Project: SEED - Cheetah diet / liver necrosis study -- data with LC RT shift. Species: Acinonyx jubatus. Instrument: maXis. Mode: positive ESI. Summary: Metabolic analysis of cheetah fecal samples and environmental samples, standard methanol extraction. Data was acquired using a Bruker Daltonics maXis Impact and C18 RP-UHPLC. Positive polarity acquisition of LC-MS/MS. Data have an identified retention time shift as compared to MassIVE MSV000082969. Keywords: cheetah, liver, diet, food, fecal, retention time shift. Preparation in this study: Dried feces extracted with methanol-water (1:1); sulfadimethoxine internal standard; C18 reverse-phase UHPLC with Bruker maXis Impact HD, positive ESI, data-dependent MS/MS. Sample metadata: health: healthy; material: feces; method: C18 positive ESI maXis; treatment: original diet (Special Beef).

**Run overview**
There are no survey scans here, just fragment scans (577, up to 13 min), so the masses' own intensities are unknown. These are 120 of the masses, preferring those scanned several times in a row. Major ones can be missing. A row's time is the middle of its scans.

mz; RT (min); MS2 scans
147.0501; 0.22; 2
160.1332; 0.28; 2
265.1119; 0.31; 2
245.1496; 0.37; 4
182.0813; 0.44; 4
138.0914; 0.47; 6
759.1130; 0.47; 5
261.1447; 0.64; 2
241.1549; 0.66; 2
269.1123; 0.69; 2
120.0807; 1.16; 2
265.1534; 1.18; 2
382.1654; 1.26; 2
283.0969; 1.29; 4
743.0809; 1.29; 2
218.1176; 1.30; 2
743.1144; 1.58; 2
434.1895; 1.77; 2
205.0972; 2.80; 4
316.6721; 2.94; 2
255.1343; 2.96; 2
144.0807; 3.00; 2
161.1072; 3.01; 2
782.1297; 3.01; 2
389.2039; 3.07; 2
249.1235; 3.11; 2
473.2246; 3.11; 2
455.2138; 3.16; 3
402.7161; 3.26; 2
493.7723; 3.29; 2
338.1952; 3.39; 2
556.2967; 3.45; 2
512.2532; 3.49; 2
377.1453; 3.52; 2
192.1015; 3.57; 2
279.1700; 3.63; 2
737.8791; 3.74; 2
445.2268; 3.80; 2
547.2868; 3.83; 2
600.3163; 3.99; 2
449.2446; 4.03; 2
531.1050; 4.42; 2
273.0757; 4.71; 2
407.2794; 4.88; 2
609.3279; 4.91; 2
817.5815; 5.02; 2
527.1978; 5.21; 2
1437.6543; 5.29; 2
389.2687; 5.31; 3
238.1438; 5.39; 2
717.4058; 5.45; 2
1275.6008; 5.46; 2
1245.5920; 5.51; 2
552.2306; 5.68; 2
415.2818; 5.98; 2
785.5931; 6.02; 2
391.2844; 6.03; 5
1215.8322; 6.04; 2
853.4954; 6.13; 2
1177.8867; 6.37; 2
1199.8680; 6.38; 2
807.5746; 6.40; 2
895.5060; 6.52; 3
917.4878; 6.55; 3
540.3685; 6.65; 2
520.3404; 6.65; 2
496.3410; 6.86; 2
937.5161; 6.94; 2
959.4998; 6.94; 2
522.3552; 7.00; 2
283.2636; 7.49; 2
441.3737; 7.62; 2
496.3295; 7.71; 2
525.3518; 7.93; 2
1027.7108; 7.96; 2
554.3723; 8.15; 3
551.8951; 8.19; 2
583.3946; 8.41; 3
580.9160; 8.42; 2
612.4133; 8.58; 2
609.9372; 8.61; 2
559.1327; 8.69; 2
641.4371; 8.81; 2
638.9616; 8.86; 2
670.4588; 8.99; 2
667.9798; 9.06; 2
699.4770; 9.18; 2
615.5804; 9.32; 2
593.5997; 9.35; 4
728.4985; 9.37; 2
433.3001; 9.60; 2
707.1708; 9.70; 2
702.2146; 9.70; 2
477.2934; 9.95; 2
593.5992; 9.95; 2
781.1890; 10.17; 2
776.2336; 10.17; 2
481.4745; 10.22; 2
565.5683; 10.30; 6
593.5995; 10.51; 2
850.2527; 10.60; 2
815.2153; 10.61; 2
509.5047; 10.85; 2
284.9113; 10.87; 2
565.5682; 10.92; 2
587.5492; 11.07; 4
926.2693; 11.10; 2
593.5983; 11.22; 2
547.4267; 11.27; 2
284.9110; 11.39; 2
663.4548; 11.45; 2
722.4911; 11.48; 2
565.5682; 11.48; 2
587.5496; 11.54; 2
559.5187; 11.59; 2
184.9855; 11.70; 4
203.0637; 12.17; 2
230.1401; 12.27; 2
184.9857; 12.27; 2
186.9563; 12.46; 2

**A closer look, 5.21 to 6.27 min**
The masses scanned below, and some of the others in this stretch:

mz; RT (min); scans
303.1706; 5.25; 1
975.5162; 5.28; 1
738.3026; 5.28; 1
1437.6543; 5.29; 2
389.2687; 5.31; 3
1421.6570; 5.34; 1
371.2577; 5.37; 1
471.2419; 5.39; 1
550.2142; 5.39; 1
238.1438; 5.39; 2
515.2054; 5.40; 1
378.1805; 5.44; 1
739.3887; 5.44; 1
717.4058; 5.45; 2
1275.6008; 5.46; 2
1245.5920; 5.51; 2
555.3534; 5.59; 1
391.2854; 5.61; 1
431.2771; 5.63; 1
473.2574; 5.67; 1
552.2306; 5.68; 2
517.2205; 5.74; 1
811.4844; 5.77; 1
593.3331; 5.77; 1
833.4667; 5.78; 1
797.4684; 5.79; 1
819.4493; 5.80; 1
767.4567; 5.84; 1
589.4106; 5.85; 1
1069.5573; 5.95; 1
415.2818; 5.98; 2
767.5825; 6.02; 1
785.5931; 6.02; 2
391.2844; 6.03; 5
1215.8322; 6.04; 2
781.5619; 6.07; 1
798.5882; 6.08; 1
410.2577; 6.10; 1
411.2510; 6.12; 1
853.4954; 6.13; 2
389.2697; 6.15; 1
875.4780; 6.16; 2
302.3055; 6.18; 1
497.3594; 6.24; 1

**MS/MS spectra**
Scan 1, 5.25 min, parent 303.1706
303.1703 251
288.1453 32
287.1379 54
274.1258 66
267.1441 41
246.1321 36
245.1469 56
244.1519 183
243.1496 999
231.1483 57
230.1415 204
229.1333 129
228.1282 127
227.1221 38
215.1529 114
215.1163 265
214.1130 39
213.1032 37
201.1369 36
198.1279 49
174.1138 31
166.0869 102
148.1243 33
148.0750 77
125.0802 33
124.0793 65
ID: [M+H]+ of C17H22N2O3; a weak lead is CCC1=C(C)C(=O)NC1=Cc1[nH]c(C)c(CCC(=O)O)c1C or something close to it.
Structure candidates for C17H22N2O3 [M+H]+, most likely first:
- CCC1=C(C)C(=O)NC1=Cc1[nH]c(C)c(CCC(=O)O)c1C, p=0.20
- CCC1=C(CC)C(=Cc2[nH]cc(CCC(=O)O)c2C)NC1=O, p=0.04
- CCC1=C(C)C(=O)NC1=Cc1cc(C)c(CCCC(=O)O)[nH]1, p=0.03
- not listed, p=0.73
Annotated peaks:
- 303.1703: precursor
- 243.1496: C15H19N2O+ loss of C2H4O2
- 231.1483: C14H19N2O+ loss of C3H4O2
- 230.1415: C14H18N2O+•
- 229.1333: C14H17N2O+ loss of C3H6O2
- 198.1279: C14H16N+
- 166.0869: C9H12NO2+
- 148.0750: C9H10NO+

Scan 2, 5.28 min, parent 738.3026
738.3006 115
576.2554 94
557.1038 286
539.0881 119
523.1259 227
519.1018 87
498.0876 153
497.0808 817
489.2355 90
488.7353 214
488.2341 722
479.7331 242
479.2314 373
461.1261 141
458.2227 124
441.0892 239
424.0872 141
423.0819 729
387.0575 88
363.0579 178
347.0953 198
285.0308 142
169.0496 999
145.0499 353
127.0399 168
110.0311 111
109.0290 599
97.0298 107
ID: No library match. No formula scored well. By mass alone: 169.0496 C8H9O4+, 145.0499 C6H9O4+, 109.0290 C6H5O2+.

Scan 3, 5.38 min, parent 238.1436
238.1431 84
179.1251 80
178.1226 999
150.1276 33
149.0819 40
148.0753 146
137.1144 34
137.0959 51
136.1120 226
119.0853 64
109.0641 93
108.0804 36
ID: Likely formula C13H19NO3 ([M+H]+, ion C13H20NO3+).
Annotated peaks:
- 238.1431: precursor
- 178.1226: C11H16NO+ loss of C2H4O2
- 148.0753: C9H10NO+ loss of C4H10O2
- 137.0959: C9H13O+
- 136.1120: C9H14N+
- 119.0853: C9H11+
- 109.0641: C7H9O+

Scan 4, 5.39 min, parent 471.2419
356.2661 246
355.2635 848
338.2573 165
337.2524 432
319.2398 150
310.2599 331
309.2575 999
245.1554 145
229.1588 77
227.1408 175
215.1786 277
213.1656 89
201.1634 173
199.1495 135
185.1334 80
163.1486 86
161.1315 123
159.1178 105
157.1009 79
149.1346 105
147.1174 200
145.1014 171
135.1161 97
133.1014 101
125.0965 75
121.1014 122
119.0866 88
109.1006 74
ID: Likely formula C24H38O7S ([M+H]+, ion C24H39O7S+).

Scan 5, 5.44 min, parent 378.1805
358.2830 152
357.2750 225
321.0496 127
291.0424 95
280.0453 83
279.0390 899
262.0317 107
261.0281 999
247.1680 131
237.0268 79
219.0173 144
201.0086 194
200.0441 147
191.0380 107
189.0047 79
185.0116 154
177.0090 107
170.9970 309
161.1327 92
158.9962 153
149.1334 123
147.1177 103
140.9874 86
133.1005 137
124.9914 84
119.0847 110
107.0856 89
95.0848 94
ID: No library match. No formula scored well. By mass alone: 161.1327 C12H17+, 107.0856 C8H11+.

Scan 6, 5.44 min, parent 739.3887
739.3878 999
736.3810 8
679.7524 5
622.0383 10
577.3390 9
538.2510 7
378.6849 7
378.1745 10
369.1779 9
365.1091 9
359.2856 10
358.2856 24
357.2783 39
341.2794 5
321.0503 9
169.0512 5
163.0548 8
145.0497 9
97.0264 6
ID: Tentative composition C36H60NaO14+.
Annotated peaks:
- 739.3878: precursor
- 577.3390: C32H49O9+
- 365.1091: C14H21O11+
- 357.2783: C24H37O2+
- 163.0548: C13H7+
- 145.0497: C6H9O4+
- 97.0264: C3H6NaO2+

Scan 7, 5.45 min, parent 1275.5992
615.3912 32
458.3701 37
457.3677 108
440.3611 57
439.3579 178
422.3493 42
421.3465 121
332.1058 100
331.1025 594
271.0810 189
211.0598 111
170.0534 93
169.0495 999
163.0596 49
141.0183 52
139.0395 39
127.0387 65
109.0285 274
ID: Likely Soyasaponin Af, CC(=O)OCC1OC(OC2C(O)COC(OC3C(O)C(C)(C)CC4C5=CCC6C7(C)CCC(OC8OC(C(=O)O)C(O)C(O)C8OC8OC(CO)C(O)C(O)C8O)C(C)(CO)C7CCC6(C)C5(C)CCC43C)C2O)C(OC(C)=O)C(OC(C)=O)C1OC(C)=O or a close isomer (C61H94O28, [M+H]+).
Annotated peaks:
- 457.3677: C30H49O3+
- 439.3579: C30H47O2+
- 421.3465: C30H45O+
- 331.1025: C14H19O9+
- 271.0810: C12H15O7+
- 211.0598: C10H11O5+
- 169.0495: C8H9O4+
- 163.0596: C6H11O5+
- 141.0183: C6H5O4+
- 127.0387: C6H7O3+
- 109.0285: C6H5O2+

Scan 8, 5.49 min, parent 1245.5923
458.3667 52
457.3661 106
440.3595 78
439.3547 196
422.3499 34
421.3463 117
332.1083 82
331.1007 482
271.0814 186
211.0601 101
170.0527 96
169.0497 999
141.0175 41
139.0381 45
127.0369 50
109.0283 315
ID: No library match. No formula scored well. By mass alone: 169.0497 C8H9O4+, 109.0283 C6H5O2+.

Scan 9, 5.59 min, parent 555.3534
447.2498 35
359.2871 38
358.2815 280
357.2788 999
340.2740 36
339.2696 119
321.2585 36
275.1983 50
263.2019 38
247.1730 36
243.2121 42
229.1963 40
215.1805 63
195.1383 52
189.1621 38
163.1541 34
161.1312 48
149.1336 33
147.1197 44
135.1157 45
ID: Likely formula C30H50O9 ([M+H]+, ion C30H51O9+). This scan alone may not settle the call.
Structure candidates for C30H50O9 [M+H]+, most likely first:
- CC(CCC(=O)O)C1CCC2C3CCC4CC(OC5OC(CO)C(O)C(O)C5O)CCC4(C)C3CC(O)C12C, p=0.22
- chenodeoxycholic acid-3-O-glucoside, CC(CCC(=O)O)C1CCC2C3C(O)CC4CC(OC5OC(CO)C(O)C(O)C5O)CCC4(C)C3CCC12C, p=0.14
- CC(CCC(=O)O)C1CCC2C3CC(OC4OC(CO)C(O)C(O)C4O)C4CC(O)CCC4(C)C3CCC12C, p=0.09
- not listed, p=0.55
Annotated peaks:
- 357.2788: C24H37O2+
- 195.1383: C12H19O2+

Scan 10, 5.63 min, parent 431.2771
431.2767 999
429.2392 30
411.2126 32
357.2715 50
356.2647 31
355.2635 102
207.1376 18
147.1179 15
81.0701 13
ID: Tentative composition C24H40NaO5+.

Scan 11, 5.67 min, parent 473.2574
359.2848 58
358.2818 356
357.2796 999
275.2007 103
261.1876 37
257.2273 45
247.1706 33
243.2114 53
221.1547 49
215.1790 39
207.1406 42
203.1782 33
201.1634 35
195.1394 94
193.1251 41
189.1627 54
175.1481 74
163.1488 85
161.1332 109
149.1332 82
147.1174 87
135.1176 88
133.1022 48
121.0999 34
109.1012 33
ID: Ion formula C24H41O7S+; adduct and structure open.

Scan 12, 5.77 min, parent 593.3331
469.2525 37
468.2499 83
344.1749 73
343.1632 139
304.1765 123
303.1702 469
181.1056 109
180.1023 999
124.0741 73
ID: Tentatively Urobilinogen, CCC1=C(C)C(Cc2[nH]c(Cc3[nH]c(CC4NC(=O)C(C)=C4CC)c(C)c3CCC(=O)O)c(CCC(=O)O)c2C)NC1=O (C33H44N4O6, [M+H]+).
Structure candidates for C33H44N4O6 [M+H]+, most likely first:
- Urobilinogen, CCC1=C(C)C(Cc2[nH]c(Cc3[nH]c(CC4NC(=O)C(C)=C4CC)c(C)c3CCC(=O)O)c(CCC(=O)O)c2C)NC1=O, p=0.65
- CCC1=C(C)C(Cc2[nH]c(Cc3[nH]c(CC4NC(=O)C(CC)=C4C)c(C)c3CCC(=O)O)c(CCC(=O)O)c2C)NC1=O, p=0.06
- not listed, p=0.29
Annotated peaks:
- 468.2499: C26H34N3O5+
- 344.1749: C22H22N3O+
- 303.1702: C17H23N2O3+
- 180.1023: C10H14NO2+

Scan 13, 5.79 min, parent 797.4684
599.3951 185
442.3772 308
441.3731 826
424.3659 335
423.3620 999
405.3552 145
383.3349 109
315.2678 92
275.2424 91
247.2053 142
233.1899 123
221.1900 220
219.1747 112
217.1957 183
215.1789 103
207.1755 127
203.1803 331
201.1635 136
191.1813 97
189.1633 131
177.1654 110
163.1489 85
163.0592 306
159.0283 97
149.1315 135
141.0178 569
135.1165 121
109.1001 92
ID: [M+H]+ of C42H68O14; a weak lead is Soyasaponin III, CC1(C)CC(O)C2(C)CCC3(C)C(=CCC4C5(C)CCC(OC6OC(C(=O)O)C(O)C(O)C6OC6OC(CO)C(O)C(O)C6O)C(C)(CO)C5CCC43C)C2C1 or something close to it. Likely class: Prenol lipids.
Annotated peaks:
- 599.3951: C36H55O7+
- 441.3731: C30H49O2+
- 423.3620: C30H47O+
- 315.2678: C22H35O+
- 247.2053: C17H27O+
- 233.1899: C16H25O+
- 221.1900: C15H25O+
- 219.1747: C15H23O+
- 217.1957: C16H25+
- 215.1789: C16H23+
- 203.1803: C15H23+
- 201.1635: C15H21+
- 189.1633: C14H21+
- 163.1489: C12H19+
- 163.0592: C6H11O5+
- 159.0283: C6H7O5+
- 141.0178: C6H5O4+
- 135.1165: C10H15+

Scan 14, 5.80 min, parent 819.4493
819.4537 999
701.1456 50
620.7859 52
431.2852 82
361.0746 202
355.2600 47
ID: Comes out with scan 13, and the two masses fit one molecule, C42H68O14, as [M+H]+ there and [M+Na]+ here. So this ion is probably C42H68NaO14+.
Structure candidates for C42H68O14 [M+Na]+, most likely first:
- Soyasaponin III, CC1(C)CC(O)C2(C)CCC3(C)C(=CCC4C5(C)CCC(OC6OC(C(=O)O)C(O)C(O)C6OC6OC(CO)C(O)C(O)C6O)C(C)(CO)C5CCC43C)C2C1, p=0.40
- CC1(C)CC2C3=CCC4C5(C)CCC(OC6OC(C(=O)O)C(O)C(O)C6OC6OC(CO)C(O)C(O)C6O)C(C)(CO)C5CCC4(C)C3(C)CCC2(C)CC1O, p=0.08
- not listed, p=0.52
Annotated peaks:
- 819.4537: precursor
- 361.0746: C12H18NaO11+
- 355.2600: C22H36NaO2+

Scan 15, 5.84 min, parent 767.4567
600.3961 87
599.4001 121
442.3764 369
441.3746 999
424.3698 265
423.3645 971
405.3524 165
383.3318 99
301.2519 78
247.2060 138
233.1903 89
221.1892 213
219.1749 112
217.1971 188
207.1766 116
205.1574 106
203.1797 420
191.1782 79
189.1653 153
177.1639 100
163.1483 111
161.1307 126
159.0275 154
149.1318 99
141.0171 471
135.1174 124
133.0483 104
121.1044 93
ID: Tentative composition C41H67O13+. This ion alone may not settle the call.

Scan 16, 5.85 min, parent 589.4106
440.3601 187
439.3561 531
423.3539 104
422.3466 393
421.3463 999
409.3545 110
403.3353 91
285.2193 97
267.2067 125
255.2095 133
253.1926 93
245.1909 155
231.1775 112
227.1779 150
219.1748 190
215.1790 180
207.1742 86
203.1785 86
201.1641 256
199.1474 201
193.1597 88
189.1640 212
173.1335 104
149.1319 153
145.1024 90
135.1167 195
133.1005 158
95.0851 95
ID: Likely formula C35H56O7 ([M+H]+, ion C35H57O7+).
Annotated peaks:
- 439.3561: C30H47O2+
- 421.3463: C30H45O+
- 245.1909: C17H25O+
- 219.1748: C15H23O+
- 215.1790: C16H23+
- 207.1742: C14H23O+
- 203.1785: C15H23+
- 201.1641: C15H21+
- 199.1474: C15H19+
- 193.1597: C13H21O+
- 189.1640: C14H21+
- 173.1335: C13H17+
- 149.1319: C11H17+
- 135.1167: C10H15+
- 133.1005: C10H13+
- 95.0851: C7H11+

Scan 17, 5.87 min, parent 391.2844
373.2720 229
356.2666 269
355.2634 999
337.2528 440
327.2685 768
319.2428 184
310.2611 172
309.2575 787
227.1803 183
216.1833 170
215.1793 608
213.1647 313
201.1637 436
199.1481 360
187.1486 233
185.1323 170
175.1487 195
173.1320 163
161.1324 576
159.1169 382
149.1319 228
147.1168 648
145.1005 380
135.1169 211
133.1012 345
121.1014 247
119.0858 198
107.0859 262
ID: C24H38O4, seen as [M+H]+. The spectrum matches 12-Ketolithocholic acid, CC(CCC(=O)O)C1CCC2C3CCC4CC(O)CCC4(C)C3CC(=O)C12C (MSI level 2).
Annotated peaks:
- 355.2634: C24H35O2+ loss of 2 H2O
- 337.2528: C24H33O+ loss of 3 H2O
- 327.2685: C23H35O+ loss of CH2O2 + H2O
- 319.2428: C24H31+
- 309.2575: C23H33+
- 227.1803: C17H23+
- 215.1793: C16H23+
- 213.1647: C16H21+
- 201.1637: C15H21+
- 199.1481: C15H19+
- 187.1486: C14H19+
- 185.1323: C14H17+
- 175.1487: C13H19+
- 173.1320: C13H17+
- 161.1324: C12H17+
- 159.1169: C12H15+
- 149.1319: C11H17+
- 147.1168: C11H15+
- 145.1005: C11H13+
- 135.1169: C10H15+
- 133.1012: C10H13+
- 121.1014: C9H13+
- 119.0858: C9H11+
- 107.0859: C8H11+

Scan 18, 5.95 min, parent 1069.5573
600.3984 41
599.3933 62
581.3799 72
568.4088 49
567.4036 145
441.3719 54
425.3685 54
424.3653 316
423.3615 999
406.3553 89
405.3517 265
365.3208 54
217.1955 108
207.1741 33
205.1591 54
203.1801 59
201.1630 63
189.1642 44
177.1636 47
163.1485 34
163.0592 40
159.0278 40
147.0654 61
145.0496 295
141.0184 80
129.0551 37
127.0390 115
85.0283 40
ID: Likely Soyasaponin bg, CC1=C(O)C(=O)CC(OC2CC(C)(C)CC3C4=CCC5C6(C)CCC(OC7OC(C(=O)O)C(O)C(O)C7OC7OC(CO)C(O)C(O)C7OC7OC(C)C(O)C(O)C7O)C(C)(CO)C6CCC5(C)C4(C)CCC23C)O1 or a close isomer (C54H84O21, [M+H]+).
Annotated peaks:
- 599.3933: C36H55O7+
- 441.3719: C30H49O2+
- 423.3615: C30H47O+
- 405.3517: C30H45+
- 365.3208: C27H41+
- 217.1955: C16H25+
- 205.1591: C14H21O+
- 203.1801: C15H23+
- 201.1630: C15H21+
- 189.1642: C14H21+
- 177.1636: C13H21+
- 147.0654: C6H11O4+
- 145.0496: C6H9O4+
- 141.0184: C6H5O4+
- 127.0390: C6H7O3+
- 85.0283: C4H5O2+

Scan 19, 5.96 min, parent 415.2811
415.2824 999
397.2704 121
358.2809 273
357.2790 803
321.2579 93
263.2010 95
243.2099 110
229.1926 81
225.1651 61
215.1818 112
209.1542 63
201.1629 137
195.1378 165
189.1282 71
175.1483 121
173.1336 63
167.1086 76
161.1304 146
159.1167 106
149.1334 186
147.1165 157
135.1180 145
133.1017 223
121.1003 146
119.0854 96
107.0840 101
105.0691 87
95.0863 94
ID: Likely formula C24H40O4 ([M+Na]+, ion C24H40NaO4+).
Structure candidates for C24H40O4 [M+Na]+, most likely first:
- Deoxycholic acid, CC(CCC(=O)O)C1CCC2C3CCC4CC(O)CCC4(C)C3CC(O)C12C, p=0.19
- CC(CCC(=O)O)C1CCC2C3CCC4CC(O)CCC4(C)C3C(O)CC12C, p=0.12
- 1beta,3alpha-Dihydroxy-5beta-cholan-24-oic Acid, CC(CCC(=O)O)C1CCC2C3CCC4CC(O)CC(O)C4(C)C3CCC12C, p=0.06
- Isodeoxycholic acid, CC(CCC(=O)O)C1CCC2C3C(O)CC4CCCCC4(C)C3CC(O)C12C, p=0.06
- CC(CCC(=O)O)C1CCC2C3CCC4(O)CC(O)CCC4(C)C3CCC12C, p=0.05
- not listed, p=0.52
Annotated peaks:
- 415.2824: precursor
- 397.2704: C24H38NaO3+ loss of H2O
- 357.2790: C24H37O2+
- 321.2579: C24H33+
- 263.2010: C17H27O2+
- 243.2099: C18H27+
- 209.1542: C13H21O2+
- 201.1629: C15H21+
- 195.1378: C12H19O2+
- 189.1282: C13H17O+
- 175.1483: C13H19+
- 159.1167: C12H15+
- 149.1334: C11H17+
- 147.1165: C11H15+
- 133.1017: C10H13+
- 121.1003: C9H13+
- 119.0854: C9H11+
- 105.0691: C8H9+
- 95.0863: C7H11+

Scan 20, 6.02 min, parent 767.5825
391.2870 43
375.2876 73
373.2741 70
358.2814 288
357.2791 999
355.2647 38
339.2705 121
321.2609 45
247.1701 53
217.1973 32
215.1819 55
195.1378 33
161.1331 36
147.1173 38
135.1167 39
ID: Likely formula C48H78O7 ([M+H]+, ion C48H79O7+).
Structure candidates for C48H78O7 [M+H]+, most likely first:
- CC(CCC(=O)OC1CCC2(C)C(C1)CC(O)C1C2CCC2(C)C(C(C)CCC(=O)O)CCC12)C1CCC2C3C(O)CC4CC(O)CCC4(C)C3CCC12C, p=0.12
- CC(CCC(=O)OC1CCC2(C)C(CCC3C2CC(O)C2(C)C(C(C)CCC(=O)O)CCC32)C1)C1CCC2C3CCC4CC(O)CCC4(C)C3CC(O)C12C, p=0.08
- CC(CCC(=O)O)C1CCC2C3C(O)CC4CC(OC(=O)CCC(C)C5CCC6C7CCC8CC(O)CCC8(C)C7CC(O)C56C)CCC4(C)C3CCC12C, p=0.03
- CC(CCC(=O)OC1CCC2(C)C(C1)CC(O)C1C2CCC2(C)C(C(C)CCC(=O)O)CCC12)C1CCC2C3CC(O)C4CC(O)CCC4(C)C3CCC12C, p=0.03
- CC(CCC(=O)OC1CC2CC(O)CCC2(C)C2CCC3(C)C(C(C)CCC(=O)O)CCC3C12)C1CCC2C3C(O)CC4CC(O)CCC4(C)C3CCC12C, p=0.03
- not listed, p=0.71
Annotated peaks:
- 373.2741: C24H37O3+
- 357.2791: C24H37O2+
- 247.1701: C16H23O2+

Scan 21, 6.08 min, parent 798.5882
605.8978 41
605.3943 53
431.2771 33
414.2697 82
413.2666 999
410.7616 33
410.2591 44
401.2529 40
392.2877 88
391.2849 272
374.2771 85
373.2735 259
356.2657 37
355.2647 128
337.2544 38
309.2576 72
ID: This mass peaks at the same time as that of scan 17, and the two masses fit one molecule, C24H38O4, as [M+H]+ there and [2M+NH4]+ here. That would make the ion C48H80NO8+.

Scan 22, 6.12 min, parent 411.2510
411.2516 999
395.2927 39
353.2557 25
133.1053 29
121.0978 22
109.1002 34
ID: Tentative composition C24H36NaO4+.

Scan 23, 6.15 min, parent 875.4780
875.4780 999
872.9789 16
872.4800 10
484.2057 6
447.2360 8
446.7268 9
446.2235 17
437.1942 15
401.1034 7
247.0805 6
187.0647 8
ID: Likely formula C45H72O15 ([M+Na]+, ion C45H72NaO15+). This ion alone may not settle the call.
Annotated peaks:
- 875.4780: precursor
- 484.2057: C25H33NaO8+•
- 447.2360: C23H36NaO7+
- 446.2235: C32H30O2+•
- 437.1942: C24H30NaO6+
- 401.1034: C24H17O6+
- 247.0805: C10H15O7+

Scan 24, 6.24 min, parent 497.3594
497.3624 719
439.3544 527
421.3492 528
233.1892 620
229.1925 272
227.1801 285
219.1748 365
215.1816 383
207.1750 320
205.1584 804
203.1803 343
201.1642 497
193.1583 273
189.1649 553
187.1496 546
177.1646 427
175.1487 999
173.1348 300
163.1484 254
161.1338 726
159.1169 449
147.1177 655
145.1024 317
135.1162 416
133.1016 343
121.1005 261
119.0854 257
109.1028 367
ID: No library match. No formula scored well. By mass alone: 163.1484 C12H19+, 159.1169 C12H15+, 133.1016 C10H13+, 119.0854 C9H11+.

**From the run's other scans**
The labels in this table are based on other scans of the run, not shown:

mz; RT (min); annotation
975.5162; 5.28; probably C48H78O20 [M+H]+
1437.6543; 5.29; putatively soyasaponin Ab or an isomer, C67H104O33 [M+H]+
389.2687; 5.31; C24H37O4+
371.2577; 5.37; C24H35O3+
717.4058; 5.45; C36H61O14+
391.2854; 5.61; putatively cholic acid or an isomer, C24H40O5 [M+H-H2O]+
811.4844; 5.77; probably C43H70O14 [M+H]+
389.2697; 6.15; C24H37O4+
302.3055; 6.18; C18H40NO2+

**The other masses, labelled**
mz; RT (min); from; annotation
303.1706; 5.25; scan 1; tentatively CCC1=C(C)C(=O)NC1=Cc1[nH]c(C)c(CCC(=O)O)c1C or an isomer, C17H22N2O3 [M+H]+
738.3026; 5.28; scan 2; not assigned
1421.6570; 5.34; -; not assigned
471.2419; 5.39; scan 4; probably C24H38O7S [M+H]+
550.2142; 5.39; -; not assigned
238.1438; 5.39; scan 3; probably C13H19NO3 [M+H]+
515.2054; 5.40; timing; probably [M+2Na-H]+ of the molecule that gives 471.2419 (C24H38O7S)
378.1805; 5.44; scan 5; not assigned
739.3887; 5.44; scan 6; tentatively C36H60NaO14+
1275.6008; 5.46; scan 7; likely Soyasaponin Af or an isomer, C61H94O28 [M+H]+
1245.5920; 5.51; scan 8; not assigned
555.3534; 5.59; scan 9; probably C30H50O9 [M+H]+
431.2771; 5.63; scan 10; tentatively C24H40NaO5+
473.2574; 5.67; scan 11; probably C24H41O7S+
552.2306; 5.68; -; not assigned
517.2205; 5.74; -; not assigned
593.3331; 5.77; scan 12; tentatively Urobilinogen, C33H44N4O6 [M+H]+
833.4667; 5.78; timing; probably [M+Na]+ of the molecule that gives 811.4844 (C43H70O14)
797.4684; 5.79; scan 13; tentatively Soyasaponin III or an isomer, C42H68O14 [M+H]+
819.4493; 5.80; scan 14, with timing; probably [M+Na]+ of the molecule that gives 797.4684 (tentatively Soyasaponin III or an isomer)
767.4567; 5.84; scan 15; tentatively C41H67O13+
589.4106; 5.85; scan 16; probably C35H56O7 [M+H]+
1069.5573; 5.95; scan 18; likely Soyasaponin bg or an isomer, C54H84O21 [M+H]+
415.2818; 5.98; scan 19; probably C24H40O4 [M+Na]+
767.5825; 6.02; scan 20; probably C48H78O7 [M+H]+
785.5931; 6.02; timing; probably [2M+H]+ of the molecule that gives 415.2818 (C24H40O4)
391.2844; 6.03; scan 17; putatively 12-Ketolithocholic acid, C24H38O4 [M+H]+
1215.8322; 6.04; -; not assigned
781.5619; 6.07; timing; probably [2M+H]+ of the molecule that gives 391.2844 (putatively 12-Ketolithocholic acid)
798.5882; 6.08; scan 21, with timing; probably [2M+NH4]+ of the molecule that gives 391.2844 (putatively 12-Ketolithocholic acid)
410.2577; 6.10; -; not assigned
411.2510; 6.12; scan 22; tentatively C24H36NaO4+
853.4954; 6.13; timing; probably [M+H]+ of the molecule that gives 875.4780 (C45H72O15)
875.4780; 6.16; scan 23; probably C45H72O15 [M+Na]+
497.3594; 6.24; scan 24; not assigned

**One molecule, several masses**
- At 5.39 min, 2 masses probably come from one molecule, C24H38O7S: 471.2419 [M+H]+ and 515.2054 [M+2Na-H]+.
- At 5.77 min, 2 masses probably come from one molecule, C43H70O14: 811.4844 [M+H]+ and 833.4667 [M+Na]+.
- At 5.79 min, 2 masses probably come from one molecule, tentatively Soyasaponin III or an isomer (C42H68O14): 797.4684 [M+H]+ and 819.4493 [M+Na]+.
- At 5.98 min, 2 masses probably come from one molecule, C24H40O4: 415.2818 [M+Na]+ and 785.5931 [2M+H]+.
- At 6.03 min, 3 masses probably come from one molecule, putatively 12-Ketolithocholic acid (C24H38O4): 391.2844 [M+H]+, 781.5619 [2M+H]+ and 798.5882 [2M+NH4]+.
- At 6.16 min, 2 masses probably come from one molecule, C45H72O15: 875.4780 [M+Na]+ and 853.4954 [M+H]+.